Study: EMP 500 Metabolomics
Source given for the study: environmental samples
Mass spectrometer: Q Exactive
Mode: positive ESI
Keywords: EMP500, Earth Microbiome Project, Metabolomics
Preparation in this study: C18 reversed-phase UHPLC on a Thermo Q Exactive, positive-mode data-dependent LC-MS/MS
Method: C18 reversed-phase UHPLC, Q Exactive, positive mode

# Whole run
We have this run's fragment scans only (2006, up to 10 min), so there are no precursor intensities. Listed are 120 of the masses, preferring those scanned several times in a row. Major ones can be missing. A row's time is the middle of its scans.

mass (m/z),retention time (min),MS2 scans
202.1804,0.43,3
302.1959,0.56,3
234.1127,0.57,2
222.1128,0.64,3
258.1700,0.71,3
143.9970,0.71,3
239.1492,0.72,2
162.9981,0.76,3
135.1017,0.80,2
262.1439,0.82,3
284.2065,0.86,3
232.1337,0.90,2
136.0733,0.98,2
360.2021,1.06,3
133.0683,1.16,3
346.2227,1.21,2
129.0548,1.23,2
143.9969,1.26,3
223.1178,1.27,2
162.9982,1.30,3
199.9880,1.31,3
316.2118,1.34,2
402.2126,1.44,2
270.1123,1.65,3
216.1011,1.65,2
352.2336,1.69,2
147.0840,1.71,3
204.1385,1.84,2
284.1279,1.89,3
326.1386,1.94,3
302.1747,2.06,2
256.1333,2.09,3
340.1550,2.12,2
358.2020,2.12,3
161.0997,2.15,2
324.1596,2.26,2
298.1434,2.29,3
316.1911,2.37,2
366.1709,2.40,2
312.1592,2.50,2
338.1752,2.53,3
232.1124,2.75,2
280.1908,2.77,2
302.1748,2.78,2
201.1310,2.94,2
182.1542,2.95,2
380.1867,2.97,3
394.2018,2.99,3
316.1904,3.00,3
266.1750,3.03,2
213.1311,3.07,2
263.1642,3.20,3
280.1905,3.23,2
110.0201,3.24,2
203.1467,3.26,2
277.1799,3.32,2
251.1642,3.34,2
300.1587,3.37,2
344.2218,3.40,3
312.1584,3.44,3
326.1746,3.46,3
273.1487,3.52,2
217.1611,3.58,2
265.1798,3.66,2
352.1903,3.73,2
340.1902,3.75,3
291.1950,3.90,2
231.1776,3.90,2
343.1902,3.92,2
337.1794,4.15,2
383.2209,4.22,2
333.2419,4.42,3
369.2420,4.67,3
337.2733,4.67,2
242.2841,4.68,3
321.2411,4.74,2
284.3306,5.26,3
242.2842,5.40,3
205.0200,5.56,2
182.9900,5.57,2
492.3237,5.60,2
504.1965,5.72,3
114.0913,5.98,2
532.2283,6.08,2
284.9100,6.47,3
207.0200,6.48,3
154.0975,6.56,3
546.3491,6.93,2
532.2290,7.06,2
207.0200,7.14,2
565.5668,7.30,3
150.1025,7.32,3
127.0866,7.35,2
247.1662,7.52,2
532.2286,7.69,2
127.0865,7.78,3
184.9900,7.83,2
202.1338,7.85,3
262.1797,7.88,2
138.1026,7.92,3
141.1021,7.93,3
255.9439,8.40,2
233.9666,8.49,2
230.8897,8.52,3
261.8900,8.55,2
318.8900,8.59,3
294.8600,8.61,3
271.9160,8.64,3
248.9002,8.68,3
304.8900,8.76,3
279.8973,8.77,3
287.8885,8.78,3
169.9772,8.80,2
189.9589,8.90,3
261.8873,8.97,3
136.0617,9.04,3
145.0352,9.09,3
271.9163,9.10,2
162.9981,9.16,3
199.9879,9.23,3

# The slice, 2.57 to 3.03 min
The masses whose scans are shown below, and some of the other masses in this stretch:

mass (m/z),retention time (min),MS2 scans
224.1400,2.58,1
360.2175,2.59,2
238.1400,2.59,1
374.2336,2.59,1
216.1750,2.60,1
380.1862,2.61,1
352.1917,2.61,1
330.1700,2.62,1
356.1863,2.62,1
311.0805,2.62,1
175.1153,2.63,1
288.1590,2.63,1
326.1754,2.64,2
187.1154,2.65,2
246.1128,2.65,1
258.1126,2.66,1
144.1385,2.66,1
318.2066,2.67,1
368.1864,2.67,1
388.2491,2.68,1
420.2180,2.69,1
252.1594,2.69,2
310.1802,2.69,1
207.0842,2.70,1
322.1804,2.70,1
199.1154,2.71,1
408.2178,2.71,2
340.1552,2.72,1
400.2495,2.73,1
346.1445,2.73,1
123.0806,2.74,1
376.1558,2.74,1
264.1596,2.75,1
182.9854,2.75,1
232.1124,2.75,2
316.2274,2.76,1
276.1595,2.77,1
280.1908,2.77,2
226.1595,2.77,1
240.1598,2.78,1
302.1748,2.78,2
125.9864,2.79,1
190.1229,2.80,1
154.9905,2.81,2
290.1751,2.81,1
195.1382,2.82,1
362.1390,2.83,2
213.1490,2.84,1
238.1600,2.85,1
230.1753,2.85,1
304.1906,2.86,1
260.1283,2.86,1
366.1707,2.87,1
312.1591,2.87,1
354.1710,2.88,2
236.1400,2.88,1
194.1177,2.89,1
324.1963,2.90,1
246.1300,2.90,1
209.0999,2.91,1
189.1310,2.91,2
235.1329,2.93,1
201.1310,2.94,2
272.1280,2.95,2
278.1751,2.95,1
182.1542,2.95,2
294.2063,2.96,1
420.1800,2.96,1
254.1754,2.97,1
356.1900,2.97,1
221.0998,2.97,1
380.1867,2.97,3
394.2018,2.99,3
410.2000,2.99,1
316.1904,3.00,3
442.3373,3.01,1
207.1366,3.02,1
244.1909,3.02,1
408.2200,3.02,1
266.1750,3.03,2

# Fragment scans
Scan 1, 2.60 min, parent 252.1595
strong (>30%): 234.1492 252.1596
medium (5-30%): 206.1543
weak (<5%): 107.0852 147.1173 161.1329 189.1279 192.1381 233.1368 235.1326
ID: The ion is C14H22NO3+.
Annotated peaks:
107.0852 C8H11+ (C6H11NO3 lost)
147.1173 C11H15+ (C3H7NO3 lost)
161.1329 C12H17+ (C2H5NO3 lost)
189.1279 C13H17O+ (CH5NO2 lost)
192.1381 C12H18NO+ (C2H4O2 lost)
206.1543 C13H20NO+ (CH2O2 lost)
234.1492 C14H20NO2+ (H2O lost)
235.1326 C14H19O3+ (NH3 lost)
252.1596 C14H22NO3+ precursor

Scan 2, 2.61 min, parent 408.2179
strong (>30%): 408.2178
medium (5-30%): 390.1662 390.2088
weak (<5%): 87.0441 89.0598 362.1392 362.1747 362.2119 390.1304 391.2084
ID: Precursor loses H2O to 390.2088, CH2O2 to 362.2119, C2H6O to 362.1747. Fragments with one fitting formula: 89.0598 C4H9O2+, 87.0441 C4H7O2+. Possible markers: 89.0598 (polyethylene glycol unit).

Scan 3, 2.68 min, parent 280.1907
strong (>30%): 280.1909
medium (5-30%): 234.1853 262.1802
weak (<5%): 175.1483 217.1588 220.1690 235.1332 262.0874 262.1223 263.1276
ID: The ion is C16H26NO3+.
Annotated peaks:
175.1483 C13H19+ (C3H7NO3 lost)
217.1588 C15H21O+ (CH5NO2 lost)
220.1690 C14H22NO+ (C2H4O2 lost)
234.1853 C15H24NO+ (CH2O2 lost)
235.1332 C14H19O3+ (C2H7N lost)
262.1802 C16H24NO2+ (H2O lost)
280.1909 C16H26NO3+ precursor

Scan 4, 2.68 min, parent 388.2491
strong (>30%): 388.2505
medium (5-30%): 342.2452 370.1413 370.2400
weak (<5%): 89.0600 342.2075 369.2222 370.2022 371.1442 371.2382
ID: Best ion formula, uncertain: C23H34NO4+.
Annotated peaks:
342.2075 C21H28NO3+ (C2H6O lost)
342.2452 C22H32NO2+ (CH2O2 lost)
370.2400 C23H32NO3+ (H2O lost)
388.2505 C23H34NO4+ precursor

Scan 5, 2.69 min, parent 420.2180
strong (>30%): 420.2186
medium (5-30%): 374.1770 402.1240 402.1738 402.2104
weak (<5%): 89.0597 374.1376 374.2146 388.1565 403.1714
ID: Precursor loses CH2O2 to 374.2146, C2H6O to 374.1770. Fragments with one fitting formula: 89.0597 C4H9O2+.

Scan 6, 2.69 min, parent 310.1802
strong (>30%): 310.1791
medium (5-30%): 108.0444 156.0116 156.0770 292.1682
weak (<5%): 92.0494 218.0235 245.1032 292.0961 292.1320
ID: Ranked ion formulas (unconfirmed): C12H28N3O4S+, score 0.34. Fragments with one fitting formula: 92.0494 C6H6N+.

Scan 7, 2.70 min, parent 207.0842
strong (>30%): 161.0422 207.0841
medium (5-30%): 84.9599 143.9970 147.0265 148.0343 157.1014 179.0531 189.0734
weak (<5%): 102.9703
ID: The ion is C12H15OS+.
Annotated peaks:
147.0265 C9H7S+ (C3H8O lost)
148.0343 C9H8S+•
157.1014 C12H13+ (H2OS lost)
161.0422 C10H9S+ (C2H6O lost)
179.0531 C10H11OS+ (C2H4 lost)
189.0734 C12H13S+ (H2O lost)
207.0841 C12H15OS+ precursor

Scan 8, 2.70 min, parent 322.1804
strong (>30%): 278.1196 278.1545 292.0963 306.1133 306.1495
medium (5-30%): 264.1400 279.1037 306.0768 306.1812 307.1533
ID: Likely formula C21H23NO2 ([M+H]+, ion C21H24NO2+). Much of the strong signal is not assigned to this ion.

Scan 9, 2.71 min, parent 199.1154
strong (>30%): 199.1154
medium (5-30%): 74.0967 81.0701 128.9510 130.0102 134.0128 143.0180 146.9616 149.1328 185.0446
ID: The ion is C11H19OS+. A better scan would help confirm this.

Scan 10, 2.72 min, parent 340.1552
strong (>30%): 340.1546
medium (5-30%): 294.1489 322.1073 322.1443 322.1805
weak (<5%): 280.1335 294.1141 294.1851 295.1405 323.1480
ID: The ion is C20H22NO4+.
Annotated peaks:
280.1335 C18H18NO2+ (C2H4O2 lost)
294.1141 C18H16NO3+ (C2H6O lost)
294.1489 C19H20NO2+ (CH2O2 lost)
322.1443 C20H20NO3+ (H2O lost)
340.1546 C20H22NO4+ precursor

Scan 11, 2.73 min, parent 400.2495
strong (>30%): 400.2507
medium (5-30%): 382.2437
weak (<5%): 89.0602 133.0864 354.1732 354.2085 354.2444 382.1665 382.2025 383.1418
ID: Best ion formula, uncertain: C24H34NO4+.

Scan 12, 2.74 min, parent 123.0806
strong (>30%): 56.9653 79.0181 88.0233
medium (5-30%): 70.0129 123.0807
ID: Likely formula C8H10O ([M+H]+, ion C8H11O+).

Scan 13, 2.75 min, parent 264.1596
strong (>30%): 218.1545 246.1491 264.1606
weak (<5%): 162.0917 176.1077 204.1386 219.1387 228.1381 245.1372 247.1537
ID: Likely formula C15H21NO3 ([M+H]+, ion C15H22NO3+).
Annotated peaks:
162.0917 C10H12NO+ (C5H10O2 lost)
176.1077 C11H14NO+ (C4H8O2 lost)
204.1386 C13H18NO+ (C2H4O2 lost)
218.1545 C14H20NO+ (CH2O2 lost)
219.1387 C14H19O2+ (CH3NO lost)
228.1381 C15H18NO+ (2 H2O lost)
246.1491 C15H20NO2+ (H2O lost)
264.1606 C15H22NO3+ precursor

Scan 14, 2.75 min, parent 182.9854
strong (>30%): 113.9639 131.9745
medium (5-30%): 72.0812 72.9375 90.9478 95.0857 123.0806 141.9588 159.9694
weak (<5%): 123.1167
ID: Reads as inorganic or metal-containing ion.

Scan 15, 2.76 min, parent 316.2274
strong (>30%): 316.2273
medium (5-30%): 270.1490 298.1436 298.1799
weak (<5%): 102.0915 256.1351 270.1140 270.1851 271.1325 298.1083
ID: Best ion formula, uncertain: C20H30NO2+.

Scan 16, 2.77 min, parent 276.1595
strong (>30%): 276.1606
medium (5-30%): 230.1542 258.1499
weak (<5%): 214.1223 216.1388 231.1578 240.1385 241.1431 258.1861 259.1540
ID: The ion is C16H22NO3+.
Annotated peaks:
214.1223 C14H16NO+ (C2H6O2 lost)
216.1388 C14H18NO+ (C2H4O2 lost)
230.1542 C15H20NO+ (CH2O2 lost)
240.1385 C16H18NO+ (2 H2O lost)
258.1499 C16H20NO2+ (H2O lost)
276.1606 C16H22NO3+ precursor

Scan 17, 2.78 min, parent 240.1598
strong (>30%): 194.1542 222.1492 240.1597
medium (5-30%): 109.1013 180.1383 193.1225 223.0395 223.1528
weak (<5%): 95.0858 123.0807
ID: Likely formula C13H21NO3 ([M+H]+, ion C13H22NO3+).
Annotated peaks:
95.0858 C7H11+ (C6H11NO3 lost)
109.1013 C8H13+ (C5H9NO3 lost)
123.0807 C8H11O+ (C5H11NO2 lost)
180.1383 C11H18NO+ (C2H4O2 lost)
193.1225 C12H17O2+ (CH5NO lost)
194.1542 C12H20NO+ (CH2O2 lost)
222.1492 C13H20NO2+ (H2O lost)
240.1597 C13H22NO3+ precursor

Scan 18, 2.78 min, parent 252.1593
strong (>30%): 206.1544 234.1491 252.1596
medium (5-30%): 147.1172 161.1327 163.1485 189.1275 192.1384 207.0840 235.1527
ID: Likely formula C14H21NO3 ([M+H]+, ion C14H22NO3+).
Annotated peaks:
147.1172 C11H15+ (C3H7NO3 lost)
161.1327 C12H17+ (C2H5NO3 lost)
163.1485 C12H19+ (C2H3NO3 lost)
189.1275 C13H17O+ (CH5NO2 lost)
192.1384 C12H18NO+ (C2H4O2 lost)
206.1544 C13H20NO+ (CH2O2 lost)
234.1491 C14H20NO2+ (H2O lost)
252.1596 C14H22NO3+ precursor
Candidates for C14H21NO3 [M+H]+, with the chance of each:
CC(C)CC(NCCc1ccc(O)cc1)C(=O)O, p=0.10
8-(5-hydroxy-6-methyl-2-pyridinyl)octanoic acid, Cc1nc(CCCCCCCC(=O)O)ccc1O, p=0.06
2-[(2-hydroxy-2-phenylethyl)amino]-4-methylpentanoic acid, CC(C)CC(NCC(O)c1ccccc1)C(=O)O, p=0.05
other, p=0.79

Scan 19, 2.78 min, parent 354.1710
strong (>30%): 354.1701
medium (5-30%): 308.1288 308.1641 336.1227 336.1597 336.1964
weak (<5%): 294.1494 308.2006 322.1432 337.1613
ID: The ion is C21H24NO4+.
Annotated peaks:
294.1494 C19H20NO2+ (C2H4O2 lost)
308.1288 C19H18NO3+ (C2H6O lost)
308.1641 C20H22NO2+ (CH2O2 lost)
322.1432 C20H20NO3+ (CH4O lost)
336.1597 C21H22NO3+ (H2O lost)
354.1701 C21H24NO4+ precursor

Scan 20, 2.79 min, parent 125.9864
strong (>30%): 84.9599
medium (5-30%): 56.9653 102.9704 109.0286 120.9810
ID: Likely calcium adduct ion: CaC3H4NO2+.

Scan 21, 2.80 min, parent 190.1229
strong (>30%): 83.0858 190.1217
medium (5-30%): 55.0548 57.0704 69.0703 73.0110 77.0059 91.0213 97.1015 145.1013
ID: The ion is C12H16NO+.
Annotated peaks:
55.0548 C4H7+ (C8H9NO lost)
57.0704 C4H9+ (C8H7NO lost)
69.0703 C5H9+ (C7H7NO lost)
83.0858 C6H11+ (C6H5NO lost)
97.1015 C7H13+ (C5H3NO lost)
145.1013 C11H13+ (CH3NO lost)
190.1217 C12H16NO+ precursor

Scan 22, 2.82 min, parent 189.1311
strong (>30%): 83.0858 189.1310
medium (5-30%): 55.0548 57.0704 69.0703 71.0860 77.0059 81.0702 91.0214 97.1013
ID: Likely formula C10H20OS ([M+H]+, ion C10H21OS+).
Annotated peaks:
55.0548 C4H7+ (C6H14OS lost)
57.0704 C4H9+ (C6H12OS lost)
69.0703 C5H9+ (C5H12OS lost)
71.0860 C5H11+ (C5H10OS lost)
77.0059 C2H5OS+ (C8H16 lost)
81.0702 C6H9+
83.0858 C6H11+ (C4H10OS lost)
91.0214 C3H7OS+ (C7H14 lost)
97.1013 C7H13+ (C3H8OS lost)
189.1310 C10H21OS+ precursor

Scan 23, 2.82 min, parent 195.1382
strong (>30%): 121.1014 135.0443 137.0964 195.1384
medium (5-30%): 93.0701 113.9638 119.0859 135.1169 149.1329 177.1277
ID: The ion is C12H19O2+. A better scan would help confirm this.
Annotated peaks:
93.0701 C7H9+ (C5H10O2 lost)
119.0859 C9H11+ (C3H8O2 lost)
121.1014 C9H13+ (C3H6O2 lost)
135.1169 C10H15+ (C2H4O2 lost)
137.0964 C9H13O+ (C3H6O lost)
149.1329 C11H17+ (CH2O2 lost)
177.1277 C12H17O+ (H2O lost)
195.1384 C12H19O2+ precursor

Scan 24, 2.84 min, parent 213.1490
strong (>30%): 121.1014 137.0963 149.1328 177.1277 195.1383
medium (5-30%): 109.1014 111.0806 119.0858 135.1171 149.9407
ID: Likely formula C12H20O3 ([M+H]+, ion C12H21O3+).
Annotated peaks:
109.1014 C8H13+ (C4H8O3 lost)
111.0806 C7H11O+ (C5H10O2 lost)
119.0858 C9H11+
121.1014 C9H13+ (C3H8O3 lost)
135.1171 C10H15+ (C2H6O3 lost)
137.0963 C9H13O+ (C3H8O2 lost)
149.1328 C11H17+ (CH2O2 + H2O lost)
177.1277 C12H17O+ (2 H2O lost)
195.1383 C12H19O2+ (H2O lost)

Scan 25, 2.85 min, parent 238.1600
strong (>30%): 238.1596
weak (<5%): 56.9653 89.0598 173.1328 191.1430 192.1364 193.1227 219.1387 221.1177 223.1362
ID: Fragments with one fitting formula: 89.0598 C4H9O2+. Possible markers: 89.0598 (polyethylene glycol unit).

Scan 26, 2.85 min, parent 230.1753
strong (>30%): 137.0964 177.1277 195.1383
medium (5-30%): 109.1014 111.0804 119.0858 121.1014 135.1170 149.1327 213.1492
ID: Appears at about the same time as scan 24, and the two masses fit one molecule, C12H20O3, as [M+H]+ there and [M+NH4]+ here. The ion is then C12H24NO3+.
Annotated peaks:
109.1014 C8H13+ (C4H11NO3 lost)
111.0804 C7H11O+ (C5H13NO2 lost)
119.0858 C9H11+
121.1014 C9H13+
135.1170 C10H15+
137.0964 C9H13O+
149.1327 C11H17+
177.1277 C12H17O+ (2 H2O + NH3 lost)
195.1383 C12H19O2+ (H2O + NH3 lost)
213.1492 C12H21O3+ (NH3 lost)

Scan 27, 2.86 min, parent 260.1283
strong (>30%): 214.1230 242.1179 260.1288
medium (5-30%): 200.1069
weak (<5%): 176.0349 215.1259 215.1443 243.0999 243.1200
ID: Likely formula C15H17NO3 ([M+H]+, ion C15H18NO3+).
Annotated peaks:
200.1069 C13H14NO+ (C2H4O2 lost)
214.1230 C14H16NO+ (CH2O2 lost)
242.1179 C15H16NO2+ (H2O lost)
260.1288 C15H18NO3+ precursor

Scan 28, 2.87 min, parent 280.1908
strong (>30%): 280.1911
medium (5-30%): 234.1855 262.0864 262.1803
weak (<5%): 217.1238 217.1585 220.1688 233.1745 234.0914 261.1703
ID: Likely formula C16H25NO3 ([M+H]+, ion C16H26NO3+).
Annotated peaks:
217.1238 C14H17O2+
217.1585 C15H21O+ (CH5NO2 lost)
220.1688 C14H22NO+ (C2H4O2 lost)
234.1855 C15H24NO+ (CH2O2 lost)
262.1803 C16H24NO2+ (H2O lost)
280.1911 C16H26NO3+ precursor

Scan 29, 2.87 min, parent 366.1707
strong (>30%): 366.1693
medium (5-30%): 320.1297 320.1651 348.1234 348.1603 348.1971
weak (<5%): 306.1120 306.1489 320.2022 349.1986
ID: Best ion formula, uncertain: C22H24NO4+.
Annotated peaks:
306.1120 C19H16NO3+ (C3H8O lost)
306.1489 C20H20NO2+ (C2H4O2 lost)
320.1297 C20H18NO3+ (C2H6O lost)
320.1651 C21H22NO2+ (CH2O2 lost)
348.1603 C22H22NO3+ (H2O lost)
366.1693 C22H24NO4+ precursor

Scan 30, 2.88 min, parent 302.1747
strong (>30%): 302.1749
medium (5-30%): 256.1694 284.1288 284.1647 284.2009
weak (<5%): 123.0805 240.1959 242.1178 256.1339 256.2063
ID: Elutes with scan 28, and together they fit one molecule, C16H25NO3, as [M+H]+ there and [M+Na]+ here. That would make the ion C16H25NNaO3+.

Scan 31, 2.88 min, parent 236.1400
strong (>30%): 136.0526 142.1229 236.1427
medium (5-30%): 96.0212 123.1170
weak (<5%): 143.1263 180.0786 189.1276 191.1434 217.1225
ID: Best ion formula, uncertain: C11H23ClNO2+. A better scan would help confirm this.
Annotated peaks:
96.0212 C2H7ClNO+ (C9H16O lost)
123.1170 C9H15+
136.0526 C5H11ClNO+ (C6H12O lost)
142.1229 C8H16NO+ (C3H7ClO lost)
180.0786 C7H15ClNO2+ (C4H8 lost)
236.1427 C11H23ClNO2+ precursor
Candidates for C11H22ClNO2 [M+H]+, with the chance of each:
CC1(C)CC(O)CC(C)(C)N1OCCCl (in silico), p=0.10
other, p=0.90

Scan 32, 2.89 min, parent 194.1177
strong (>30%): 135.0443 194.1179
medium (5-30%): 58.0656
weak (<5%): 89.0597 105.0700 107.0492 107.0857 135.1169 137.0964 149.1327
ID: The ion is C11H16NO2+.
Annotated peaks:
58.0656 C3H8N+ (C8H8O2 lost)
105.0700 C8H9+ (C3H7NO2 lost)
107.0492 C7H7O+ (C4H9NO lost)
107.0857 C8H11+ (C3H5NO2 lost)
135.0443 C8H7O2+ (C3H9N lost)
135.1169 C10H15+ (CHNO2 lost)
137.0964 C9H13O+ (C2H3NO lost)
194.1179 C11H16NO2+ precursor

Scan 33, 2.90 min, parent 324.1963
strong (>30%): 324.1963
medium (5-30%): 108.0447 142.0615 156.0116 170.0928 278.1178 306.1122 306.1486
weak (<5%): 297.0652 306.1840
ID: Best ion formula, uncertain: C21H26NO2+. A better scan would help confirm this.

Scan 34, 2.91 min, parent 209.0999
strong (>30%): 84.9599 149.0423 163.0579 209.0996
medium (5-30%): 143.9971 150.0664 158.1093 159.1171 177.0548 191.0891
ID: The ion is C12H17OS+.
Annotated peaks:
149.0423 C9H9S+ (C3H8O lost)
158.1093 C12H14+•
159.1171 C12H15+ (H2OS lost)
163.0579 C10H11S+ (C2H6O lost)
191.0891 C12H15S+ (H2O lost)
209.0996 C12H17OS+ precursor

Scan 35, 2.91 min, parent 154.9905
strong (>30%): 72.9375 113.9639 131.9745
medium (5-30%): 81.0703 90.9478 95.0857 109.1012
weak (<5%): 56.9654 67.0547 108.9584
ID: Reads as inorganic or metal-containing ion.

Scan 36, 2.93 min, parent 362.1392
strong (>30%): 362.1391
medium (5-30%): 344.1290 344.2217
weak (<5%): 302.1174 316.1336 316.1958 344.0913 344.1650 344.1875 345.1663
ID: Best ion formula, uncertain: C22H20NO4+.
Annotated peaks:
302.1174 C20H16NO2+ (C2H4O2 lost)
316.1336 C21H18NO2+ (CH2O2 lost)
344.1290 C22H18NO3+ (H2O lost)
362.1391 C22H20NO4+ precursor

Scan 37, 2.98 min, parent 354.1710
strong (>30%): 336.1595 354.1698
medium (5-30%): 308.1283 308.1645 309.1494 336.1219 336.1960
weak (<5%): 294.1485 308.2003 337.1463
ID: The ion is C21H24NO4+.
Annotated peaks:
294.1485 C19H20NO2+ (C2H4O2 lost)
308.1283 C19H18NO3+ (C2H6O lost)
308.1645 C20H22NO2+ (CH2O2 lost)
309.1494 C20H21O3+ (CH3NO lost)
336.1595 C21H22NO3+ (H2O lost)
354.1698 C21H24NO4+ precursor

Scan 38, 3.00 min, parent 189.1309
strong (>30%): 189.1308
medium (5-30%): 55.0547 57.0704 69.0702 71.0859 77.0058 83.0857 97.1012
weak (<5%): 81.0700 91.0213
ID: Likely formula C10H20OS ([M+H]+, ion C10H21OS+).
Annotated peaks:
55.0547 C4H7+ (C6H14OS lost)
57.0704 C4H9+ (C6H12OS lost)
69.0702 C5H9+ (C5H12OS lost)
71.0859 C5H11+ (C5H10OS lost)
77.0058 C2H5OS+ (C8H16 lost)
81.0700 C6H9+
83.0857 C6H11+ (C4H10OS lost)
91.0213 C3H7OS+ (C7H14 lost)
97.1012 C7H13+ (C3H8OS lost)
189.1308 C10H21OS+ precursor

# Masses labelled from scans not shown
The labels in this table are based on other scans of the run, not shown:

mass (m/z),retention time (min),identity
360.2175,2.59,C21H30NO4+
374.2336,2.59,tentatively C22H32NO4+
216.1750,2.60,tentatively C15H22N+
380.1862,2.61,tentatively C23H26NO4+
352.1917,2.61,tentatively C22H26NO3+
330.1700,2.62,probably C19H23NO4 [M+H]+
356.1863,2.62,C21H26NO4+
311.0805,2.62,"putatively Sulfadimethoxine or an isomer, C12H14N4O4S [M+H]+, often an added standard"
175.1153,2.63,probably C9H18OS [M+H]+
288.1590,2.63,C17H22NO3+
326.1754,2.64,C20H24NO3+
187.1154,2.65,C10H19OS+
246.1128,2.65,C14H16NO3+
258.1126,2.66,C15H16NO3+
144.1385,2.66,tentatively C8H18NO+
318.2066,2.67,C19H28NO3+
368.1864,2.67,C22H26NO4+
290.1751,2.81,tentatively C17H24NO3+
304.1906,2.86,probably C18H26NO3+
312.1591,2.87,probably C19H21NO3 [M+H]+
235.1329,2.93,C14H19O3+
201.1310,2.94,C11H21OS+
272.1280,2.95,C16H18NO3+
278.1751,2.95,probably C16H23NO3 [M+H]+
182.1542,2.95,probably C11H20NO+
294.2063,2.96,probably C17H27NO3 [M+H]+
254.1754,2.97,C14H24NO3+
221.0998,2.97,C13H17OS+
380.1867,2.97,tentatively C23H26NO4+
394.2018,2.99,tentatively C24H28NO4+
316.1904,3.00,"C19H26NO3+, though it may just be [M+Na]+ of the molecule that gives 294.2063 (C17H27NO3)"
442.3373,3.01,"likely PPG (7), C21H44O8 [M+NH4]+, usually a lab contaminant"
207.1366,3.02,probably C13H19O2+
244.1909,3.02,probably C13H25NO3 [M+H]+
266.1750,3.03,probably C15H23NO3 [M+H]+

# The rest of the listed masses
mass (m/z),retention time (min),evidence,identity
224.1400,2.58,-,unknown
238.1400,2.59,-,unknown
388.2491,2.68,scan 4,tentatively C23H34NO4+
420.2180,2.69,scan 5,unknown
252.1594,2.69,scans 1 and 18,probably C14H21NO3 [M+H]+
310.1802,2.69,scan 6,unknown
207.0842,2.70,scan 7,C12H15OS+
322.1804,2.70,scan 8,probably C21H23NO2 [M+H]+ (the spectrum may be mixed)
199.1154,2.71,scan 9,probably C11H19OS+
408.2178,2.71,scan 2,unknown
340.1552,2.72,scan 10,C20H22NO4+
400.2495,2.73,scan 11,tentatively C24H34NO4+
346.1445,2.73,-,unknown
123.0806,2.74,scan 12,probably C8H10O [M+H]+
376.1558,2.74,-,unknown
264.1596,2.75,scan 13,probably C15H21NO3 [M+H]+
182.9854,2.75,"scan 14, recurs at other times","probably an inorganic or metal-containing ion (perhaps background, or a peak's tail)"
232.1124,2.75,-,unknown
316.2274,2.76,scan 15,tentatively C20H30NO2+
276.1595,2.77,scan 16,C16H22NO3+
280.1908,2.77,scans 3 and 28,probably C16H25NO3 [M+H]+
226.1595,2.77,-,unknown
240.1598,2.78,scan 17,probably C13H21NO3 [M+H]+
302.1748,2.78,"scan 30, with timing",probably [M+Na]+ of the molecule that gives 280.1908 (C16H25NO3)
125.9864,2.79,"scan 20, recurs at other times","probably a calcium adduct ion (perhaps background, or a peak's tail)"
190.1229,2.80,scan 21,C12H16NO+
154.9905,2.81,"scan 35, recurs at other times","probably an inorganic or metal-containing ion (perhaps background, or a peak's tail)"
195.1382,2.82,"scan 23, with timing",probably [M+H-H2O]+ of the molecule that gives 213.1490 (C12H20O3)
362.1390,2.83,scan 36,tentatively C22H20NO4+
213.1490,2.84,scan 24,probably C12H20O3 [M+H]+
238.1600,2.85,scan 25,unknown
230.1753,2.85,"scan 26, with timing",probably [M+NH4]+ of the molecule that gives 213.1490 (C12H20O3)
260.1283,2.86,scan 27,probably C15H17NO3 [M+H]+
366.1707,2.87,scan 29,tentatively C22H24NO4+
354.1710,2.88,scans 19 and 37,C21H24NO4+
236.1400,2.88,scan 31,tentatively C11H23ClNO2+
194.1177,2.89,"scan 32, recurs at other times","C11H16NO2+ (perhaps background, or a peak's tail)"
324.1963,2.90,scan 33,tentatively C21H26NO2+
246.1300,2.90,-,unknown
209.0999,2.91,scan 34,C12H17OS+
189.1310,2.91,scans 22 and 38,probably C10H20OS [M+H]+
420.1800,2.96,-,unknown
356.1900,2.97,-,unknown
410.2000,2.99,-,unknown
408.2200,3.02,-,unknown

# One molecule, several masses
- At 2.77 min, 2 masses probably come from one molecule, C16H25NO3: 280.1908 [M+H]+ and 302.1748 [M+Na]+.
- At 2.84 min, 3 masses probably come from one molecule, C12H20O3: 213.1490 [M+H]+, 230.1753 [M+NH4]+ and 195.1382 [M+H-H2O]+.